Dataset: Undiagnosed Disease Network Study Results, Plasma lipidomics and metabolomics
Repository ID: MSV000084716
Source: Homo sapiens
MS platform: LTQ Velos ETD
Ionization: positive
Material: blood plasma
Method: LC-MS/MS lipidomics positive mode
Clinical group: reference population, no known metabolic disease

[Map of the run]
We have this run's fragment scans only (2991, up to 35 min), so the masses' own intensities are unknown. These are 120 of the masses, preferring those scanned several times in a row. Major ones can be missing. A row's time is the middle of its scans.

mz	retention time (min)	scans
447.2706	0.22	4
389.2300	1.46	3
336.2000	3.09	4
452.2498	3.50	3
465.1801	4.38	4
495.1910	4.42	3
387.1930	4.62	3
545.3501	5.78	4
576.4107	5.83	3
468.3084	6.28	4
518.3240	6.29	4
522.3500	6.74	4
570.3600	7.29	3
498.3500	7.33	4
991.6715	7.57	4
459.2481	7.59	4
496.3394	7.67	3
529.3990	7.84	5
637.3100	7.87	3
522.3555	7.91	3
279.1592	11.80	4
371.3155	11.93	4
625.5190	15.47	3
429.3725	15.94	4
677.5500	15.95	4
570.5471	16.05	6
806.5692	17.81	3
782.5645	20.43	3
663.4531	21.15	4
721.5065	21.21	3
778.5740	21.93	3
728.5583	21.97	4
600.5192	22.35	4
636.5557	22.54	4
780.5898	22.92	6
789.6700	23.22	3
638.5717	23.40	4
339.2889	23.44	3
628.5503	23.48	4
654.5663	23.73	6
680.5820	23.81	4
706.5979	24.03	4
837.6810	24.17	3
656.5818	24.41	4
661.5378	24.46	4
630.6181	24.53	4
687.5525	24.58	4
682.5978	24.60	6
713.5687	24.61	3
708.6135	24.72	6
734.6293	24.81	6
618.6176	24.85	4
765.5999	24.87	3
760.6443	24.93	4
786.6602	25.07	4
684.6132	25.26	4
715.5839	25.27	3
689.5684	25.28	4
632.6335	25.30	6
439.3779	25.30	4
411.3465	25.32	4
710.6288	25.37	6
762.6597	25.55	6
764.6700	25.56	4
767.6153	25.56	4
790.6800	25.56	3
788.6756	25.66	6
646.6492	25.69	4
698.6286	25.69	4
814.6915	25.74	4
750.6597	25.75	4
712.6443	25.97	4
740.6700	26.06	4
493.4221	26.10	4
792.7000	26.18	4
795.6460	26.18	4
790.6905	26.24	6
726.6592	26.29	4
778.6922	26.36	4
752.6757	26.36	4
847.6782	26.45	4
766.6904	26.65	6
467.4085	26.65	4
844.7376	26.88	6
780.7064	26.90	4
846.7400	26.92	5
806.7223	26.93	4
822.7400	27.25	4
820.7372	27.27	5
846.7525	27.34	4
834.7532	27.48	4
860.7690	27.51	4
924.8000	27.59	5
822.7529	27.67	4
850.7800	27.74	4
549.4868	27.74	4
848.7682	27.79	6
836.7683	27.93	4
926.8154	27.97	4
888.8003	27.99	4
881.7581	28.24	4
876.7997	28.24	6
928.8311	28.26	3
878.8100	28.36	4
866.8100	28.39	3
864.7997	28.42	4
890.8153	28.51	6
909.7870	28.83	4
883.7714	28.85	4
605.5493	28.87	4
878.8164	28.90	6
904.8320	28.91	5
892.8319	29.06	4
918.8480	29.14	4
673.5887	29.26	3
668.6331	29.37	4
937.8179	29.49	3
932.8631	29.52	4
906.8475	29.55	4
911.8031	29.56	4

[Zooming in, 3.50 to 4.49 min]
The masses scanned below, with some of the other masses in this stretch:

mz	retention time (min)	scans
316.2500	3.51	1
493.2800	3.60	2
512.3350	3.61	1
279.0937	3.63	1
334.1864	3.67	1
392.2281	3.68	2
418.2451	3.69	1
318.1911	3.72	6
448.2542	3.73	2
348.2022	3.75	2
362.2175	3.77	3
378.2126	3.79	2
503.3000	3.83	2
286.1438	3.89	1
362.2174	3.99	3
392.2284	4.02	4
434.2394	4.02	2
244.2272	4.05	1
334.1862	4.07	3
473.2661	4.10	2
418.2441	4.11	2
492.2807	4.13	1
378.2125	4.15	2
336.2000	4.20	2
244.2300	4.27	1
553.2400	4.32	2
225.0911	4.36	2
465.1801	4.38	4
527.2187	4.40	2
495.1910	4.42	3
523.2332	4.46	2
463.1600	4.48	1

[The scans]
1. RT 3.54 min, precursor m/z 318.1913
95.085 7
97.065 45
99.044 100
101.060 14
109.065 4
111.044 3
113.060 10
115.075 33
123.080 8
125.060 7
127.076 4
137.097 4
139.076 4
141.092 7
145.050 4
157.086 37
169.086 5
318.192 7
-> Likely formula C15H24O6 ([M+NH4]+, ion C15H28NO6+).
Ranked candidates for C15H24O6 [M+NH4]+: CC=COC1C(C2COC(C)(C)O2)OC2OC(C)(C)OC21 11%; none of these 89%
Assigned peaks: 318.192 = C15H28NO6+ (precursor); 169.086 = C9H13O3+; 157.086 = C8H13O3+; 145.050 = C6H9O4+; 141.092 = C8H13O2+; 137.097 = C9H13O+; 125.060 = C7H9O2+; 123.080 = C8H11O+; 115.075 = C6H11O2+; 113.060 = C6H9O2+; 109.065 = C7H9O+; 101.060 = C5H9O2+; 99.044 = C5H7O2+; 97.065 = C6H9O+; 95.085 = C7H11+

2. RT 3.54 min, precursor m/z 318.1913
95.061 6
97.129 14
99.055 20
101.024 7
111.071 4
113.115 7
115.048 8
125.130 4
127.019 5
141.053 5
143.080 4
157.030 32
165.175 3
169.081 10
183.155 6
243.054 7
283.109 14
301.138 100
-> The ion is C15H28NO6+. This scan alone may not settle the call. Some main peaks are unassigned, so the spectrum may be mixed.

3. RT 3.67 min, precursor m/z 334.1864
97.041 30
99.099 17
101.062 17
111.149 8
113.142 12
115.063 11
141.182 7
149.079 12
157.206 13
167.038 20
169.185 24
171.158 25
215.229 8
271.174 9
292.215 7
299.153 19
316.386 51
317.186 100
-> Ion formula probably C15H28NO7+. This scan alone may not settle the call. Some main peaks are unassigned, so the spectrum may be mixed.

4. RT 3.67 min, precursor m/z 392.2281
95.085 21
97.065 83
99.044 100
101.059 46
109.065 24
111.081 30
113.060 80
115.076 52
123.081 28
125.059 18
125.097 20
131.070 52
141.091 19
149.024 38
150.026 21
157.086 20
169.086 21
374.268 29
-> Ion formula probably C18H34NO8+.
Assigned peaks: 169.086 = C9H13O3+; 157.086 = C8H13O3+; 149.024 = C8H5O3+; 141.091 = C8H13O2+; 131.070 = C6H11O3+; 125.097 = C8H13O+; 125.059 = C7H9O2+; 123.081 = C8H11O+; 115.076 = C6H11O2+; 113.060 = C6H9O2+; 111.081 = C7H11O+; 109.065 = C7H9O+; 101.059 = C5H9O2+; 99.044 = C5H7O2+; 97.065 = C6H9O+; 95.085 = C7H11+

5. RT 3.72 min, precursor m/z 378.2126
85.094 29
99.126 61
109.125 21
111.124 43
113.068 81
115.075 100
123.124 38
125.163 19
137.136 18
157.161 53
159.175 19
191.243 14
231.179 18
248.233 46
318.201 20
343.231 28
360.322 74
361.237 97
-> Fragments with one fitting formula: 159.175 C10H23O+, 115.075 C6H11O2+.

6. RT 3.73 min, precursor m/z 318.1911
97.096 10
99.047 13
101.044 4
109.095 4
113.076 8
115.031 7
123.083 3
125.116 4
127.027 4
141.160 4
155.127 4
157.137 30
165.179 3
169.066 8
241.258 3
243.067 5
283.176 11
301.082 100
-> The ion is C15H28NO6+. This scan alone may not settle the call. Some main peaks are unassigned, so the spectrum may be mixed.

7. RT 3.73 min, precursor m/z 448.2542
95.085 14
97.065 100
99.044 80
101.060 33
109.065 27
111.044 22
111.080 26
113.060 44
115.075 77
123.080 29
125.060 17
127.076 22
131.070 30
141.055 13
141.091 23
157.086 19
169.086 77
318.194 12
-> Ion formula probably C21H38NO9+.
Assigned peaks: 169.086 = C9H13O3+; 157.086 = C8H13O3+; 141.091 = C8H13O2+; 141.055 = C7H9O3+; 131.070 = C6H11O3+; 127.076 = C7H11O2+; 125.060 = C7H9O2+; 123.080 = C8H11O+; 115.075 = C6H11O2+; 113.060 = C6H9O2+; 111.080 = C7H11O+; 111.044 = C6H7O2+; 109.065 = C7H9O+; 101.060 = C5H9O2+; 99.044 = C5H7O2+; 97.065 = C6H9O+; 95.085 = C7H11+

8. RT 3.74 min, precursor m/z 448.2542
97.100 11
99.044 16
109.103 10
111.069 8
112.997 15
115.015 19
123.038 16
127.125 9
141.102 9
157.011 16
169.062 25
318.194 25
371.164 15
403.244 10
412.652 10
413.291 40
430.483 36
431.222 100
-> Fragments with one fitting formula: 141.102 C7H13N2O+.

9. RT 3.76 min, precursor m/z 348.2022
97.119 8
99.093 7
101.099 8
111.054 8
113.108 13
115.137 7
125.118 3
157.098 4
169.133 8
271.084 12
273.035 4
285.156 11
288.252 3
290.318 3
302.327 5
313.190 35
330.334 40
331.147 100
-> Ion formula probably C16H30NO7+. This scan alone may not settle the call. Some main peaks are unassigned, so the spectrum may be mixed.

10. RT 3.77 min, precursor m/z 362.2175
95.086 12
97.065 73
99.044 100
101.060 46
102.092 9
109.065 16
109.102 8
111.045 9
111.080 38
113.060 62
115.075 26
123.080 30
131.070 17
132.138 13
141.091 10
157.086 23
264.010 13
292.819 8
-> Likely formula C17H28O7 ([M+NH4]+, ion C17H32NO7+).
Assigned peaks: 157.086 = C8H13O3+; 141.091 = C8H13O2+; 131.070 = C6H11O3+; 123.080 = C8H11O+; 115.075 = C6H11O2+; 113.060 = C6H9O2+; 111.080 = C7H11O+; 111.045 = C6H7O2+; 109.102 = C8H13+; 109.065 = C7H9O+; 101.060 = C5H9O2+; 99.044 = C5H7O2+; 97.065 = C6H9O+; 95.086 = C7H11+

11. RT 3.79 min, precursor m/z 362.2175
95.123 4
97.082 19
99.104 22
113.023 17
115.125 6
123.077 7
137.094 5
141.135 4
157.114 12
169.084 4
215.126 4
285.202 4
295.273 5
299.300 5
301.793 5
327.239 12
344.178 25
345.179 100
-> The ion is C17H32NO7+. This scan alone may not settle the call.

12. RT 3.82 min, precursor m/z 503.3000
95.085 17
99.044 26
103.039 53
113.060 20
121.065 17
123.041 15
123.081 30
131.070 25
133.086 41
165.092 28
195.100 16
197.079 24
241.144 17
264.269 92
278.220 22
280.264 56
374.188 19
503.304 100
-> Fragments with one fitting formula: 165.092 C10H13O2+, 133.086 C6H13O3+, 123.081 C8H11O+, 121.065 C8H9O+, 113.060 C6H9O2+, 103.039 C4H7O3+. Often a marker: 133.086 (polyethylene glycol unit); isomers are possible.

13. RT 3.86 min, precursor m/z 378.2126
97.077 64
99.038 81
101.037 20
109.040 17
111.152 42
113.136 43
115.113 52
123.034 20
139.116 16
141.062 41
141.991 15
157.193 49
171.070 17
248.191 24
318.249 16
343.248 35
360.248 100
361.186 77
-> Mass differences fit NH3 to 361.186. Fragments with one fitting formula: 109.040 C5H5N2O+.

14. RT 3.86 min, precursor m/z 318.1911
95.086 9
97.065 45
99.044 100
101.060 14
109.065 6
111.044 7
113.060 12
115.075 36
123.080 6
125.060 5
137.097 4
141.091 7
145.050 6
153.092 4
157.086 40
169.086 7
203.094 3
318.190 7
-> Likely formula C15H24O6 ([M+NH4]+, ion C15H28NO6+).
Ranked candidates for C15H24O6 [M+NH4]+: CC=COC1C(C2COC(C)(C)O2)OC2OC(C)(C)OC21 11%; none of these 89%
Assigned peaks: 318.190 = C15H28NO6+ (precursor); 169.086 = C9H13O3+; 157.086 = C8H13O3+; 145.050 = C6H9O4+; 141.091 = C8H13O2+; 125.060 = C7H9O2+; 123.080 = C8H11O+; 115.075 = C6H11O2+; 113.060 = C6H9O2+; 111.044 = C6H7O2+; 109.065 = C7H9O+; 101.060 = C5H9O2+; 99.044 = C5H7O2+; 97.065 = C6H9O+; 95.086 = C7H11+

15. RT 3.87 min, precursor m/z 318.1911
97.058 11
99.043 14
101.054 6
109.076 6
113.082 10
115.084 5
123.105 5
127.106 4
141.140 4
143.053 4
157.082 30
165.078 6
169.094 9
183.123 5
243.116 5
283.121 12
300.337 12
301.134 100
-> The ion is C15H28NO6+. This scan alone may not settle the call. Some main peaks are unassigned, so the spectrum may be mixed.

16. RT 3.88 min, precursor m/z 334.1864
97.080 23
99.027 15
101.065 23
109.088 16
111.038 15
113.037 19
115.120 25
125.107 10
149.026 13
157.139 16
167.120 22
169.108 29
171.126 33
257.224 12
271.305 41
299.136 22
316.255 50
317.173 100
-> The ion is C15H28NO7+. This scan alone may not settle the call. Some main peaks are unassigned, so the spectrum may be mixed.

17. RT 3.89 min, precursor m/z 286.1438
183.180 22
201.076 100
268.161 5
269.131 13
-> Ion formula probably C17H20NO3+. This scan alone may not settle the call. Some main peaks are unassigned, so the spectrum may be mixed.

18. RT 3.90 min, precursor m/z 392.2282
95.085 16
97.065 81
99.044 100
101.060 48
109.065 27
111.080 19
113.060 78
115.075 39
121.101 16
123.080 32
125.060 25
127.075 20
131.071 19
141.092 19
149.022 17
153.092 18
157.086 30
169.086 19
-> Ion formula probably C18H34NO8+.
Assigned peaks: 169.086 = C9H13O3+; 157.086 = C8H13O3+; 153.092 = C9H13O2+; 149.022 = C8H5O3+; 141.092 = C8H13O2+; 131.071 = C6H11O3+; 127.075 = C7H11O2+; 125.060 = C7H9O2+; 123.080 = C8H11O+; 121.101 = C9H13+; 115.075 = C6H11O2+; 113.060 = C6H9O2+; 111.080 = C7H11O+; 109.065 = C7H9O+; 101.060 = C5H9O2+; 99.044 = C5H7O2+; 97.065 = C6H9O+; 95.085 = C7H11+

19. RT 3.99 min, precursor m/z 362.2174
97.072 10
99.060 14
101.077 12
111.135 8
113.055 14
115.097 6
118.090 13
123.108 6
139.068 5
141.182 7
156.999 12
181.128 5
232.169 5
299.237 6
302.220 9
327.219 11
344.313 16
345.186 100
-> The ion is C17H32NO7+. This scan alone may not settle the call.

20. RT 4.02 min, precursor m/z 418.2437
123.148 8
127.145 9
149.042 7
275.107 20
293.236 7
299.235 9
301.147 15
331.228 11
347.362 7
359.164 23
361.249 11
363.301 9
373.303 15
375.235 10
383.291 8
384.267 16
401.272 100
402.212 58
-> The ion is C20H36NO8+. This scan alone may not settle the call. Some main peaks are unassigned, so the spectrum may be mixed.

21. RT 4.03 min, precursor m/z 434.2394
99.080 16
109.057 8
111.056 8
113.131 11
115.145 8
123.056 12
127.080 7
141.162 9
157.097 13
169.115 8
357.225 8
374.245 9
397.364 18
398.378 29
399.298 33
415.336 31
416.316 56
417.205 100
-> Ion formula probably C20H36NO9+. This scan alone may not settle the call. Some main peaks are unassigned, so the spectrum may be mixed.

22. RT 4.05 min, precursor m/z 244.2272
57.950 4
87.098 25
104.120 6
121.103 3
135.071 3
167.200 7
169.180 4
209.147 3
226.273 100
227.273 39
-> The ion is C14H30NO2+. This scan alone may not settle the call. Some main peaks are unassigned, so the spectrum may be mixed.

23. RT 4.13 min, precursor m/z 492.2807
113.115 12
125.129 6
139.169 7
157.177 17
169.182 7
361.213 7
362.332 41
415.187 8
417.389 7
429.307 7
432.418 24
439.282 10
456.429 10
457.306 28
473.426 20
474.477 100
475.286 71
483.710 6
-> Ion formula probably C23H42NO10+. This scan alone may not settle the call. Some main peaks are unassigned, so the spectrum may be mixed.

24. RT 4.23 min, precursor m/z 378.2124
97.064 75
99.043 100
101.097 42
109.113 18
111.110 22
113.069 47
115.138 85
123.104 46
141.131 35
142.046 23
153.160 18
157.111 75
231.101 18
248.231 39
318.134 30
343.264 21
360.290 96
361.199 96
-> Ion formula probably C17H32NO8+. This scan alone may not settle the call. Some main peaks are unassigned, so the spectrum may be mixed.

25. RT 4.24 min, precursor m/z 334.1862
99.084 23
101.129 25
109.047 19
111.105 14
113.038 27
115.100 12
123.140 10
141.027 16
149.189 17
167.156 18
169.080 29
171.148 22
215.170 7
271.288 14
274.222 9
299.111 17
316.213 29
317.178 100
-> The ion is C15H28NO7+. This scan alone may not settle the call. Some main peaks are unassigned, so the spectrum may be mixed.

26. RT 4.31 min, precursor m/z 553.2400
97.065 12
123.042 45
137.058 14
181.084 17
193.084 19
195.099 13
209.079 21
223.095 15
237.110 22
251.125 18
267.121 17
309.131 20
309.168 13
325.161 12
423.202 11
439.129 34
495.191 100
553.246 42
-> Fragments with one fitting formula: 97.065 C6H9O+.

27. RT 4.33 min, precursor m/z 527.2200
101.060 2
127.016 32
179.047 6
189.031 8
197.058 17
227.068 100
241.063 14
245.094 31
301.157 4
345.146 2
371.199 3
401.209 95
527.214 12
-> Candidate ion formulas, none certain: C29H36O7P+ 0.20.

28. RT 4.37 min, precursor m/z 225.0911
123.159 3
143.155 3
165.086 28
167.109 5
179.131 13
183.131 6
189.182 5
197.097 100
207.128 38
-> Ion formula probably C15H13O2+. This scan alone may not settle the call.

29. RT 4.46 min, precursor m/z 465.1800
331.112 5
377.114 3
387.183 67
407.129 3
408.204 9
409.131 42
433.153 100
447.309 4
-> Mass differences fit CH4O to 433.153. Candidate ion formulas, none certain: C29H25N2O4+ 0.49; C21H29N4O6S+ 0.13.

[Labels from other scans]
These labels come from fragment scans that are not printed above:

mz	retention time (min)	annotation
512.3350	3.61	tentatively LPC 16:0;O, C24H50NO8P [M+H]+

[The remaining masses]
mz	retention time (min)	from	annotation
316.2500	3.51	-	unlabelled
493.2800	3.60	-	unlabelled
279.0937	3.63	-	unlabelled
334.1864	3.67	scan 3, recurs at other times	tentatively C15H28NO7+ (the spectrum may be mixed) (perhaps background, or a peak's tail)
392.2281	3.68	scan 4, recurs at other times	tentatively C18H34NO8+ (perhaps background, or a peak's tail)
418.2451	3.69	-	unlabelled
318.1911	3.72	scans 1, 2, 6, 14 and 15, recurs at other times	probably C15H24O6 [M+NH4]+ (perhaps background, or a peak's tail)
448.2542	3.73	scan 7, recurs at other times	tentatively C21H38NO9+ (perhaps background, or a peak's tail)
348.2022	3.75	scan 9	tentatively C16H30NO7+ (the spectrum may be mixed)
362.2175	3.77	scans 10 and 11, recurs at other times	probably C17H28O7 [M+NH4]+ (perhaps background, or a peak's tail)
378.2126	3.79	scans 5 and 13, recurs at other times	unlabelled (perhaps background, or a peak's tail)
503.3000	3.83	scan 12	unlabelled
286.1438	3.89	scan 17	tentatively C17H20NO3+ (the spectrum may be mixed)
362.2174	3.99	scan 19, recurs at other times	probably C17H32NO7+ (perhaps background, or a peak's tail)
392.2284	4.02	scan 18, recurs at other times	tentatively C18H34NO8+ (perhaps background, or a peak's tail)
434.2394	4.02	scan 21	tentatively C20H36NO9+ (the spectrum may be mixed)
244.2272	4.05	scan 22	probably C14H30NO2+ (the spectrum may be mixed)
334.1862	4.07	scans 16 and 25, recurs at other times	probably C15H28NO7+ (the spectrum may be mixed) (perhaps background, or a peak's tail)
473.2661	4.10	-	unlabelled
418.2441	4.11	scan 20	probably C20H36NO8+ (the spectrum may be mixed)
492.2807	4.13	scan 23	tentatively C23H42NO10+ (the spectrum may be mixed)
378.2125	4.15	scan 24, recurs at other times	tentatively C17H32NO8+ (the spectrum may be mixed) (perhaps background, or a peak's tail)
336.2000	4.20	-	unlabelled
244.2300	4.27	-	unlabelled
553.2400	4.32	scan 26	unlabelled
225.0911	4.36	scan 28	tentatively C15H13O2+
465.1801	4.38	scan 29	unlabelled
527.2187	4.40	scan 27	unlabelled
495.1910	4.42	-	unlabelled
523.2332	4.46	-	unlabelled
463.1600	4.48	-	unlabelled